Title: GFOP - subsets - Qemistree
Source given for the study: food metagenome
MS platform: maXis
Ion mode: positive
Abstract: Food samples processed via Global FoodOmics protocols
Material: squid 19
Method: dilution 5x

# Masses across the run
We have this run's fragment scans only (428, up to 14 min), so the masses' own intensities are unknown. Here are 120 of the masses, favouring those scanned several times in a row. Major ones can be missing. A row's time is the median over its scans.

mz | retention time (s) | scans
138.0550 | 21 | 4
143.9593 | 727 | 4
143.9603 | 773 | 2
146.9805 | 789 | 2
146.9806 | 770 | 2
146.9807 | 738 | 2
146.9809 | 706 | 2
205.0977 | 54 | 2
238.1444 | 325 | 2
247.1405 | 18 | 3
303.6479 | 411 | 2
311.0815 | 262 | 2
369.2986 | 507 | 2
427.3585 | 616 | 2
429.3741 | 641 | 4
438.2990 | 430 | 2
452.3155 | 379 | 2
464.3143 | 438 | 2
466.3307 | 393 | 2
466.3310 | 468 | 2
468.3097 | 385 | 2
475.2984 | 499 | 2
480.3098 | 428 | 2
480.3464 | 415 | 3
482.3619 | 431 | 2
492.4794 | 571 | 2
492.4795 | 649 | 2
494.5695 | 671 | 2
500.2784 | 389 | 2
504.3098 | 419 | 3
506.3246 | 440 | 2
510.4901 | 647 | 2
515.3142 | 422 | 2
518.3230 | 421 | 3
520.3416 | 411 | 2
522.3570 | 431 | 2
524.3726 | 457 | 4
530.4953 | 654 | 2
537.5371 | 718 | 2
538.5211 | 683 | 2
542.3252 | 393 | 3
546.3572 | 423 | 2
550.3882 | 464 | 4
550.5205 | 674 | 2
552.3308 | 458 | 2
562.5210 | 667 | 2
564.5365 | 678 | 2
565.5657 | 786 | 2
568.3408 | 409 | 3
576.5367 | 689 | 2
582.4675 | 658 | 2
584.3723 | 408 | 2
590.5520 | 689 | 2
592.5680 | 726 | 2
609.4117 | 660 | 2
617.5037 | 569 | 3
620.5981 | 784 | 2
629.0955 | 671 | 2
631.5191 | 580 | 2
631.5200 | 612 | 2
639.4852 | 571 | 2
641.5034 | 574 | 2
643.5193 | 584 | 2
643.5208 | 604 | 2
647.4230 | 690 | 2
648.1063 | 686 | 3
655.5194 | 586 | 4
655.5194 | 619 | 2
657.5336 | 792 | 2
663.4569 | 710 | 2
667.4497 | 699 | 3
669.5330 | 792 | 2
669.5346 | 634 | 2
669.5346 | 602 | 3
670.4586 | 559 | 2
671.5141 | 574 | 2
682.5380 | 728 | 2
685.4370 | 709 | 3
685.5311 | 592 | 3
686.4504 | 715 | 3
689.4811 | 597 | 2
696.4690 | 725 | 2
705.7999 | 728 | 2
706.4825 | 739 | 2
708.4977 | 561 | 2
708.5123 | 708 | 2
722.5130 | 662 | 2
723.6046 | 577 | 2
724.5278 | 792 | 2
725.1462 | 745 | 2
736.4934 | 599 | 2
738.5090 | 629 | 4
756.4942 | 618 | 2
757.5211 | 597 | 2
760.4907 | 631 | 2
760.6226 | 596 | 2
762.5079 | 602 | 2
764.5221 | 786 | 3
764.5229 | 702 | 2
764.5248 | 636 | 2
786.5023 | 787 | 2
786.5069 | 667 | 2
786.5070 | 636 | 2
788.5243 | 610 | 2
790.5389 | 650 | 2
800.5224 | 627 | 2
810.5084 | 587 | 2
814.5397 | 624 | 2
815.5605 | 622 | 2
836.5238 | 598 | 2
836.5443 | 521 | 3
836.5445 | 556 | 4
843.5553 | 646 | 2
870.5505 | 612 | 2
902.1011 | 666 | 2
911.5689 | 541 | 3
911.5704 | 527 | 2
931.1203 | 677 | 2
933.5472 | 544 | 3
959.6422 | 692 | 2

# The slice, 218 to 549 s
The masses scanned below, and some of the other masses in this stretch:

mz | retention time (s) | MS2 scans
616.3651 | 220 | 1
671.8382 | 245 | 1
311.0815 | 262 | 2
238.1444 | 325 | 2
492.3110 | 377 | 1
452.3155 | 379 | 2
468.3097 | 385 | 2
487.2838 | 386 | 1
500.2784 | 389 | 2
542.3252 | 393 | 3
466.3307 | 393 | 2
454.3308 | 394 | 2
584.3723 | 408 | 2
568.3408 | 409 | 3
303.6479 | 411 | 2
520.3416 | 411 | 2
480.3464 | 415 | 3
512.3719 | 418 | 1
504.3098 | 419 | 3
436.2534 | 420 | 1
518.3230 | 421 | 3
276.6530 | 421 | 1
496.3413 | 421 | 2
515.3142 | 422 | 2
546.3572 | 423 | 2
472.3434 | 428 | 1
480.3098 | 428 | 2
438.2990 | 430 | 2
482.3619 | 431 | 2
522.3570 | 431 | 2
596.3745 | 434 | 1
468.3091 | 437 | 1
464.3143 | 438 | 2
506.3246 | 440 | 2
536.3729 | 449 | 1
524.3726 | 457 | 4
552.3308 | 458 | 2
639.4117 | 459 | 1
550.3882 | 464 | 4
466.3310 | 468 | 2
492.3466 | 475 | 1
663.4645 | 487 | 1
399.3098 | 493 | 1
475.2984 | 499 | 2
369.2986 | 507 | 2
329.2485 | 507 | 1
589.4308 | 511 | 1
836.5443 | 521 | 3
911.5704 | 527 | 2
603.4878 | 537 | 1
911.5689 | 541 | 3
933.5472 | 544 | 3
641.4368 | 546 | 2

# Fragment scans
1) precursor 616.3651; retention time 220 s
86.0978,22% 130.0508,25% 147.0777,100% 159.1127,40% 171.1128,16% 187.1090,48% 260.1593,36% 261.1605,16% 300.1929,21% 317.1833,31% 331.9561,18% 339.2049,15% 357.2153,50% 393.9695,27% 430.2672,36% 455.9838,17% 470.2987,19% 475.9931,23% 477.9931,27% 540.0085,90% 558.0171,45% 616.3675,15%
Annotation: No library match. Formula: undetermined. Low-mass fragments fit 147.0777 C5H11N2O3+, 130.0508 C5H8NO3+.

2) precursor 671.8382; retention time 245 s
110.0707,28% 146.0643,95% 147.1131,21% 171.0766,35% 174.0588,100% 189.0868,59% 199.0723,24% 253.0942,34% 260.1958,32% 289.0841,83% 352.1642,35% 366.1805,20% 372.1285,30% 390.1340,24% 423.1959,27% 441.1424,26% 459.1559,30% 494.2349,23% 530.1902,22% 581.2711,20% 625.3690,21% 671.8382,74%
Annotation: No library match. Formula: undetermined. Low-mass fragments fit 171.0766 C7H11N2O3+, 147.1131 C6H15N2O2+.

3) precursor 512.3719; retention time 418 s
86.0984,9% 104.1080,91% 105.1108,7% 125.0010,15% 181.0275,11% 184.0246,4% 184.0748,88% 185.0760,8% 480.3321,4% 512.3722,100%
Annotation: Likely formula C25H54NO7P ([M+H]+, ion C25H55NO7P+).
Ranked candidates for C25H54NO7P [M+H]+:
1-O-(2-methoxyhexadecyl)-glycerol-3-phosphocholine, CCCCCCCCCCCCCCC(COCC(O)COP(=O)([O-])OCC[N+](C)(C)C)OC (0.47)
not listed (0.53)
Peaks:
104.1080 = C5H14NO+
125.0010 = C2H6O4P+
181.0275 = C5H10O5P+
512.3722 = C25H55NO7P+ (precursor)

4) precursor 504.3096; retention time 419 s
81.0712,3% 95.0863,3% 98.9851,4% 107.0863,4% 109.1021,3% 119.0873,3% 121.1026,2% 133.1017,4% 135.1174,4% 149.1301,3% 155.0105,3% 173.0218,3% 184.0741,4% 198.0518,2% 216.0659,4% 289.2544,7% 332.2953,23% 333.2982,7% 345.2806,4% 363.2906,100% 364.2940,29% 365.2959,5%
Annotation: LPE 20:3, C25H46NO7P, [M+H]+; lysophosphatidylethanolamine by its class-specific fragments.
Peaks:
135.1174 = C10H15+
289.2544 = C20H33O+
332.2953 = C22H38NO+ (C3H9O6P lost)
363.2906 = C23H39O3+ (C2H8NO4P lost)

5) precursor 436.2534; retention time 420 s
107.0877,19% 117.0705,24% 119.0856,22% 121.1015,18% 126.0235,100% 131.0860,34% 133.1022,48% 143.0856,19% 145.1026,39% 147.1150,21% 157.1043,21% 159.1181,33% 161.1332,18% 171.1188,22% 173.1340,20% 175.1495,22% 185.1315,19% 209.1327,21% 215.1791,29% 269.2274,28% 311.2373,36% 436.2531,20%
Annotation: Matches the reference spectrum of FA 22:6 amide of taurine: C24H37NO4S, ion [M+H]+.
Peaks:
117.0705 = C9H9+
119.0856 = C9H11+
121.1015 = C9H13+
126.0235 = C2H8NO3S+
131.0860 = C10H11+
133.1022 = C10H13+
143.0856 = C11H11+
145.1026 = C11H13+
159.1181 = C12H15+
161.1332 = C12H17+
171.1188 = C13H15+
173.1340 = C13H17+
175.1495 = C13H19+
269.2274 = C20H29+ (C4H9NO4S lost)
311.2373 = C22H31O+ (C2H7NO3S lost)
436.2531 = C24H38NO4S+ (precursor)

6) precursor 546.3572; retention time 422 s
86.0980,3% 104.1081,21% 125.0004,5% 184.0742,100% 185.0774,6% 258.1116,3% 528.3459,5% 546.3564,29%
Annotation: Lipid: LPC 20:3 (C28H52NO7P, [M+H]+).
Peaks:
104.1081 = C5H14NO+
125.0004 = C2H6O4P+
528.3459 = C28H51NO6P+ (H2O lost)
546.3564 = C28H53NO7P+ (precursor)

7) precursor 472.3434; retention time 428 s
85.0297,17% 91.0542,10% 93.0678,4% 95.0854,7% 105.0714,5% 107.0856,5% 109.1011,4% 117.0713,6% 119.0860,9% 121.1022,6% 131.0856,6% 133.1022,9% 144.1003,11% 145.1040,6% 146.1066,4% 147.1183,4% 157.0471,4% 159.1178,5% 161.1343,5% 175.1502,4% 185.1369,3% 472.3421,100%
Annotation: Ion formula C29H46NO4+; adduct and structure open.
Peaks:
85.0297 = C4H5O2+
91.0542 = C7H7+
95.0854 = C7H11+
105.0714 = C8H9+
107.0856 = C8H11+
109.1011 = C8H13+
117.0713 = C9H9+
119.0860 = C9H11+
121.1022 = C9H13+
131.0856 = C10H11+
133.1022 = C10H13+
147.1183 = C11H15+
159.1178 = C12H15+
161.1343 = C12H17+
472.3421 = C29H46NO4+ (precursor)

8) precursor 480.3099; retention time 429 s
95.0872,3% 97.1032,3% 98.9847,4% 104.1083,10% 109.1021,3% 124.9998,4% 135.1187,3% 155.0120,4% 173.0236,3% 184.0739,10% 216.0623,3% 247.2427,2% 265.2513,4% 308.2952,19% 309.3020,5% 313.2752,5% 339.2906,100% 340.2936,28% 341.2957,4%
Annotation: Ion formula C23H47NO7P+; adduct and structure open.
Peaks:
104.1083 = C5H14NO+
308.2952 = C20H38NO+ (C3H9O6P lost)
313.2752 = C19H37O3+ (C4H10NO4P lost)
339.2906 = C21H39O3+ (C2H8NO4P lost)

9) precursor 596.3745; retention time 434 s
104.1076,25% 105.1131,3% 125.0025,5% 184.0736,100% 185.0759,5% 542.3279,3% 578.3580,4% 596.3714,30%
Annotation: lysophosphatidylcholine; LPC 24:6; C32H54NO7P; [M+H]+. The chain is known only by its carbons and double bonds.
Peaks:
104.1076 = C5H14NO+
596.3714 = C32H55NO7P+ (precursor)

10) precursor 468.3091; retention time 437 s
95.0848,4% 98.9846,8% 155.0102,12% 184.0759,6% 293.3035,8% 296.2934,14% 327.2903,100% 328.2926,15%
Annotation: Ion formula C22H47NO7P+; adduct and structure open. This scan alone may not settle the call.
Peaks:
98.9846 = H4O4P+
327.2903 = C20H39O3+ (C2H8NO4P lost)

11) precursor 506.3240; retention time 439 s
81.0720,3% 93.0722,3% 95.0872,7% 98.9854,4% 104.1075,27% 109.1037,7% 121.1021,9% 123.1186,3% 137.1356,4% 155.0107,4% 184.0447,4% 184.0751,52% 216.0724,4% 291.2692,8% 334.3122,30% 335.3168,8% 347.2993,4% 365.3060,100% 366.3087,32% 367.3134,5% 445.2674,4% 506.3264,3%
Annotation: Ion formula C25H49NO7P+; adduct and structure open. Likely class: Glycerophospholipids.
Peaks:
104.1075 = C5H14NO+
121.1021 = C9H13+
291.2692 = C20H35O+
334.3122 = C22H40NO+ (C3H9O6P lost)
365.3060 = C23H41O3+ (C2H8NO4P lost)
506.3264 = C25H49NO7P+ (precursor)

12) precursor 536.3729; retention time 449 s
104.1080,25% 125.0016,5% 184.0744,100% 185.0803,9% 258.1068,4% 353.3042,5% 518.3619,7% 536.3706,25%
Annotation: LPC 19:1, C27H54NO7P, [M+H]+; lysophosphatidylcholine by its class-specific fragments.
Peaks:
104.1080 = C5H14NO+
518.3619 = C27H53NO6P+ (H2O lost)
536.3706 = C27H55NO7P+ (precursor)

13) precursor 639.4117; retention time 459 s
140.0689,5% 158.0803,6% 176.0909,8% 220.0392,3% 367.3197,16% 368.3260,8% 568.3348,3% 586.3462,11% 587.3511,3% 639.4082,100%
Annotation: Ion formula probably C33H60NaO10+. This ion alone may not settle the call.

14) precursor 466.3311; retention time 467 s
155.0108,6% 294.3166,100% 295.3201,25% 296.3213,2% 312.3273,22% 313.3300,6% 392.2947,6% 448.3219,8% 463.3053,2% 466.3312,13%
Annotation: Likely formula C23H48NO6P ([M+H]+, ion C23H49NO6P+).
Ranked candidates for C23H48NO6P [M+H]+:
CCCCCCCCC=CCCCCCCCCNCCOP(=O)(O)OCC(O)CO (in silico) (0.09)
not listed (0.91)
Peaks:
155.0108 = C3H8O5P+
294.3166 = C20H40N+ (C3H9O6P lost)
312.3273 = C20H42NO+ (C3H7O5P lost)
392.2947 = C20H43NO4P+ (C3H6O2 lost)
448.3219 = C23H47NO5P+ (H2O lost)
466.3312 = C23H49NO6P+ (precursor)

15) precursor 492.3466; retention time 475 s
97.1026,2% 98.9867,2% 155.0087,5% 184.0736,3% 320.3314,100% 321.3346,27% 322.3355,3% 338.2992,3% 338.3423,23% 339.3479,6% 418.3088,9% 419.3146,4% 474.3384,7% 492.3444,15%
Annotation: Ion formula probably C25H51NO6P+. This ion alone may not settle the call.

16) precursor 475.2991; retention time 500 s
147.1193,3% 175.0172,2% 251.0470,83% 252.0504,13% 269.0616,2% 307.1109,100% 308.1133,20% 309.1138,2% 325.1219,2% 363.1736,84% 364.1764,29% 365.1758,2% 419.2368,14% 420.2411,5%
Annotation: Likely formula C28H43O4P ([M+H]+, ion C28H44O4P+).
Peaks:
307.1109 = C16H20O4P+ (C12H24 lost)
363.1736 = C20H28O4P+ (C8H16 lost)
419.2368 = C24H36O4P+ (C4H8 lost)

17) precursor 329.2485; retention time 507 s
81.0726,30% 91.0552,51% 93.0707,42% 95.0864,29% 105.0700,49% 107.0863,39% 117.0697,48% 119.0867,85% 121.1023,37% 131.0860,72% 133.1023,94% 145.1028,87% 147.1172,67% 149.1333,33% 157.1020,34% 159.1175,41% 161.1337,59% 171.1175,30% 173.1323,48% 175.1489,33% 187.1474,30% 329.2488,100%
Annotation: Ion formula C22H33O2+; adduct and structure open.
Peaks:
91.0552 = C7H7+
93.0707 = C7H9+
95.0864 = C7H11+
105.0700 = C8H9+
107.0863 = C8H11+
117.0697 = C9H9+
119.0867 = C9H11+
121.1023 = C9H13+
131.0860 = C10H11+ (C12H22O2 lost)
133.1023 = C10H13+ (C12H20O2 lost)
145.1028 = C11H13+ (C11H20O2 lost)
147.1172 = C11H15+ (C11H18O2 lost)
149.1333 = C11H17+ (C11H16O2 lost)
157.1020 = C12H13+ (C10H20O2 lost)
159.1175 = C12H15+ (C10H18O2 lost)
161.1337 = C12H17+ (C10H16O2 lost)
171.1175 = C13H15+ (C9H18O2 lost)
175.1489 = C13H19+ (C9H14O2 lost)
329.2488 = C22H33O2+ (precursor)

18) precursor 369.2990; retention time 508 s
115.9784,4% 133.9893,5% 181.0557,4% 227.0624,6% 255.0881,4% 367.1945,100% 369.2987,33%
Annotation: Ion formula C20H42NaO4+; adduct and structure open. This ion alone may not settle the call. Some main peaks are unassigned, so the spectrum may be mixed.

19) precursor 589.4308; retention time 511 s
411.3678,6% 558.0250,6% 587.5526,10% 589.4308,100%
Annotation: Ion formula probably C30H62NaO9+. This ion alone may not settle the call.

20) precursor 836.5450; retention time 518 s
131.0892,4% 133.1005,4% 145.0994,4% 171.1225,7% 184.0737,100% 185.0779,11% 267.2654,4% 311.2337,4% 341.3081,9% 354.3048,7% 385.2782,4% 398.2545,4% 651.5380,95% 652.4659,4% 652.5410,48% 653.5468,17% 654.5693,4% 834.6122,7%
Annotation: [M+H]+ of PS 40:6, C46H78NO10P (rule-based lipid annotation). Sum composition; the individual chains are not resolved.
Peaks:
341.3081 = C21H41O3+

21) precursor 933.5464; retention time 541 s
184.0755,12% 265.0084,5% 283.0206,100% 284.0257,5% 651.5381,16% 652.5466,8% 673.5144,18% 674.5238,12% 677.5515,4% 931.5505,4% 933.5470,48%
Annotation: Lipid PI 40:6 (C49H83O13P, [M+Na]+); chains and positions are not fixed.
Peaks:
283.0206 = C6H13NaO9P+
933.5470 = C49H83NaO13P+ (precursor)

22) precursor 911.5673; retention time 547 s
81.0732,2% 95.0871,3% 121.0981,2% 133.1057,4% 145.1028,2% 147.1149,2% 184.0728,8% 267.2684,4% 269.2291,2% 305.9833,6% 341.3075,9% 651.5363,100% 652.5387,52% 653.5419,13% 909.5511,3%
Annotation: Comes out with scan 21, and together they fit one molecule, C49H83O13P, as [M+Na]+ there and [M+H]+ here. A weak lead: PI 40:6, C49H83O13P, [M+H]+.
Peaks:
341.3075 = C21H41O3+

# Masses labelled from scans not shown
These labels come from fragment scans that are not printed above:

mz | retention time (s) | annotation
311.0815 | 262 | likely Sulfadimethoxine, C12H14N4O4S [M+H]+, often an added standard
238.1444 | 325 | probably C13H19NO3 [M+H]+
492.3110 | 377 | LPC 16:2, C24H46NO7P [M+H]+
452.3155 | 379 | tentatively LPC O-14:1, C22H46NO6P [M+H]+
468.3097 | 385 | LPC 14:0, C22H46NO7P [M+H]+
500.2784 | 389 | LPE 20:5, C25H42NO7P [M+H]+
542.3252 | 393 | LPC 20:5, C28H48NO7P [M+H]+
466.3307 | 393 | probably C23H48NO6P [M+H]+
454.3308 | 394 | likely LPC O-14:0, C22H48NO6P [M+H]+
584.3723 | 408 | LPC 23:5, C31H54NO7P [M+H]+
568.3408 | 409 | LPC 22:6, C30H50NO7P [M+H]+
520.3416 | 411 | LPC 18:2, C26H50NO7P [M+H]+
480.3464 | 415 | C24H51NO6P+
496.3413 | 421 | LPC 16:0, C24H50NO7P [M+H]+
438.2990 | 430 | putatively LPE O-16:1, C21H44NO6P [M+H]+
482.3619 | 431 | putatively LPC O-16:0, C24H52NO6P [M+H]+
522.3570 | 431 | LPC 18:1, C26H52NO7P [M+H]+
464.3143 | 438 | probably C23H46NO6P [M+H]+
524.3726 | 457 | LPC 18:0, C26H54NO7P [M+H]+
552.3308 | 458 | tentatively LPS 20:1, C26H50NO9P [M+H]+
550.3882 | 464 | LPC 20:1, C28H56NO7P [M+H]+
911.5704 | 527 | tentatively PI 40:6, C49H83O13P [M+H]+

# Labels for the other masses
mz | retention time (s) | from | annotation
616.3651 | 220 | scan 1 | unassigned
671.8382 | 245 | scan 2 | unassigned
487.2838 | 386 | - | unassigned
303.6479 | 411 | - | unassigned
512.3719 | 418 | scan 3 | probably C25H54NO7P [M+H]+
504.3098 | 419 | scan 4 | LPE 20:3, C25H46NO7P [M+H]+
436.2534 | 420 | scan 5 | putatively FA 22:6 amide of taurine, C24H37NO4S [M+H]+
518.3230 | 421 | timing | probably [M+Na]+ of the molecule that gives 496.3413 (LPC 16:0)
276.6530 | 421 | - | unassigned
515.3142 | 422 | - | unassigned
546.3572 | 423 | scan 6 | LPC 20:3, C28H52NO7P [M+H]+
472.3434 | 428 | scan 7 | C29H46NO4+
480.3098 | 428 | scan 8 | C23H47NO7P+
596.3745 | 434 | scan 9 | LPC 24:6, C32H54NO7P [M+H]+
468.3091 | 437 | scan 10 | probably C22H47NO7P+
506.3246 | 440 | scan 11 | C25H49NO7P+
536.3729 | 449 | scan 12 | LPC 19:1, C27H54NO7P [M+H]+
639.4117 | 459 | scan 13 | tentatively C33H60NaO10+
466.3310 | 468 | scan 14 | probably C23H48NO6P [M+H]+
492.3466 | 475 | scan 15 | tentatively C25H51NO6P+
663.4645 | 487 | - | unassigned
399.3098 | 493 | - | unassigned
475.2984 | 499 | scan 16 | probably C28H43O4P [M+H]+
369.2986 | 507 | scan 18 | probably C20H42NaO4+ (the spectrum may be mixed)
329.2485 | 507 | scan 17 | C22H33O2+
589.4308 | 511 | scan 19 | tentatively C30H62NaO9+
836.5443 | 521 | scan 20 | PS 40:6, C46H78NO10P [M+H]+
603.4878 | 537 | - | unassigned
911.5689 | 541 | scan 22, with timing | probably [M+H]+ of the molecule that gives 933.5472 (PI 40:6)
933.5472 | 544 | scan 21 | PI 40:6, C49H83O13P [M+Na]+
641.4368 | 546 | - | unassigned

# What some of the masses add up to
- At 421 s, 2 masses probably come from one molecule, LPC 16:0 (C24H50NO7P): 496.3413 [M+H]+ and 518.3230 [M+Na]+.
- At 544 s, 2 masses probably come from one molecule, PI 40:6 (C49H83O13P): 933.5472 [M+Na]+ and 911.5689 [M+H]+.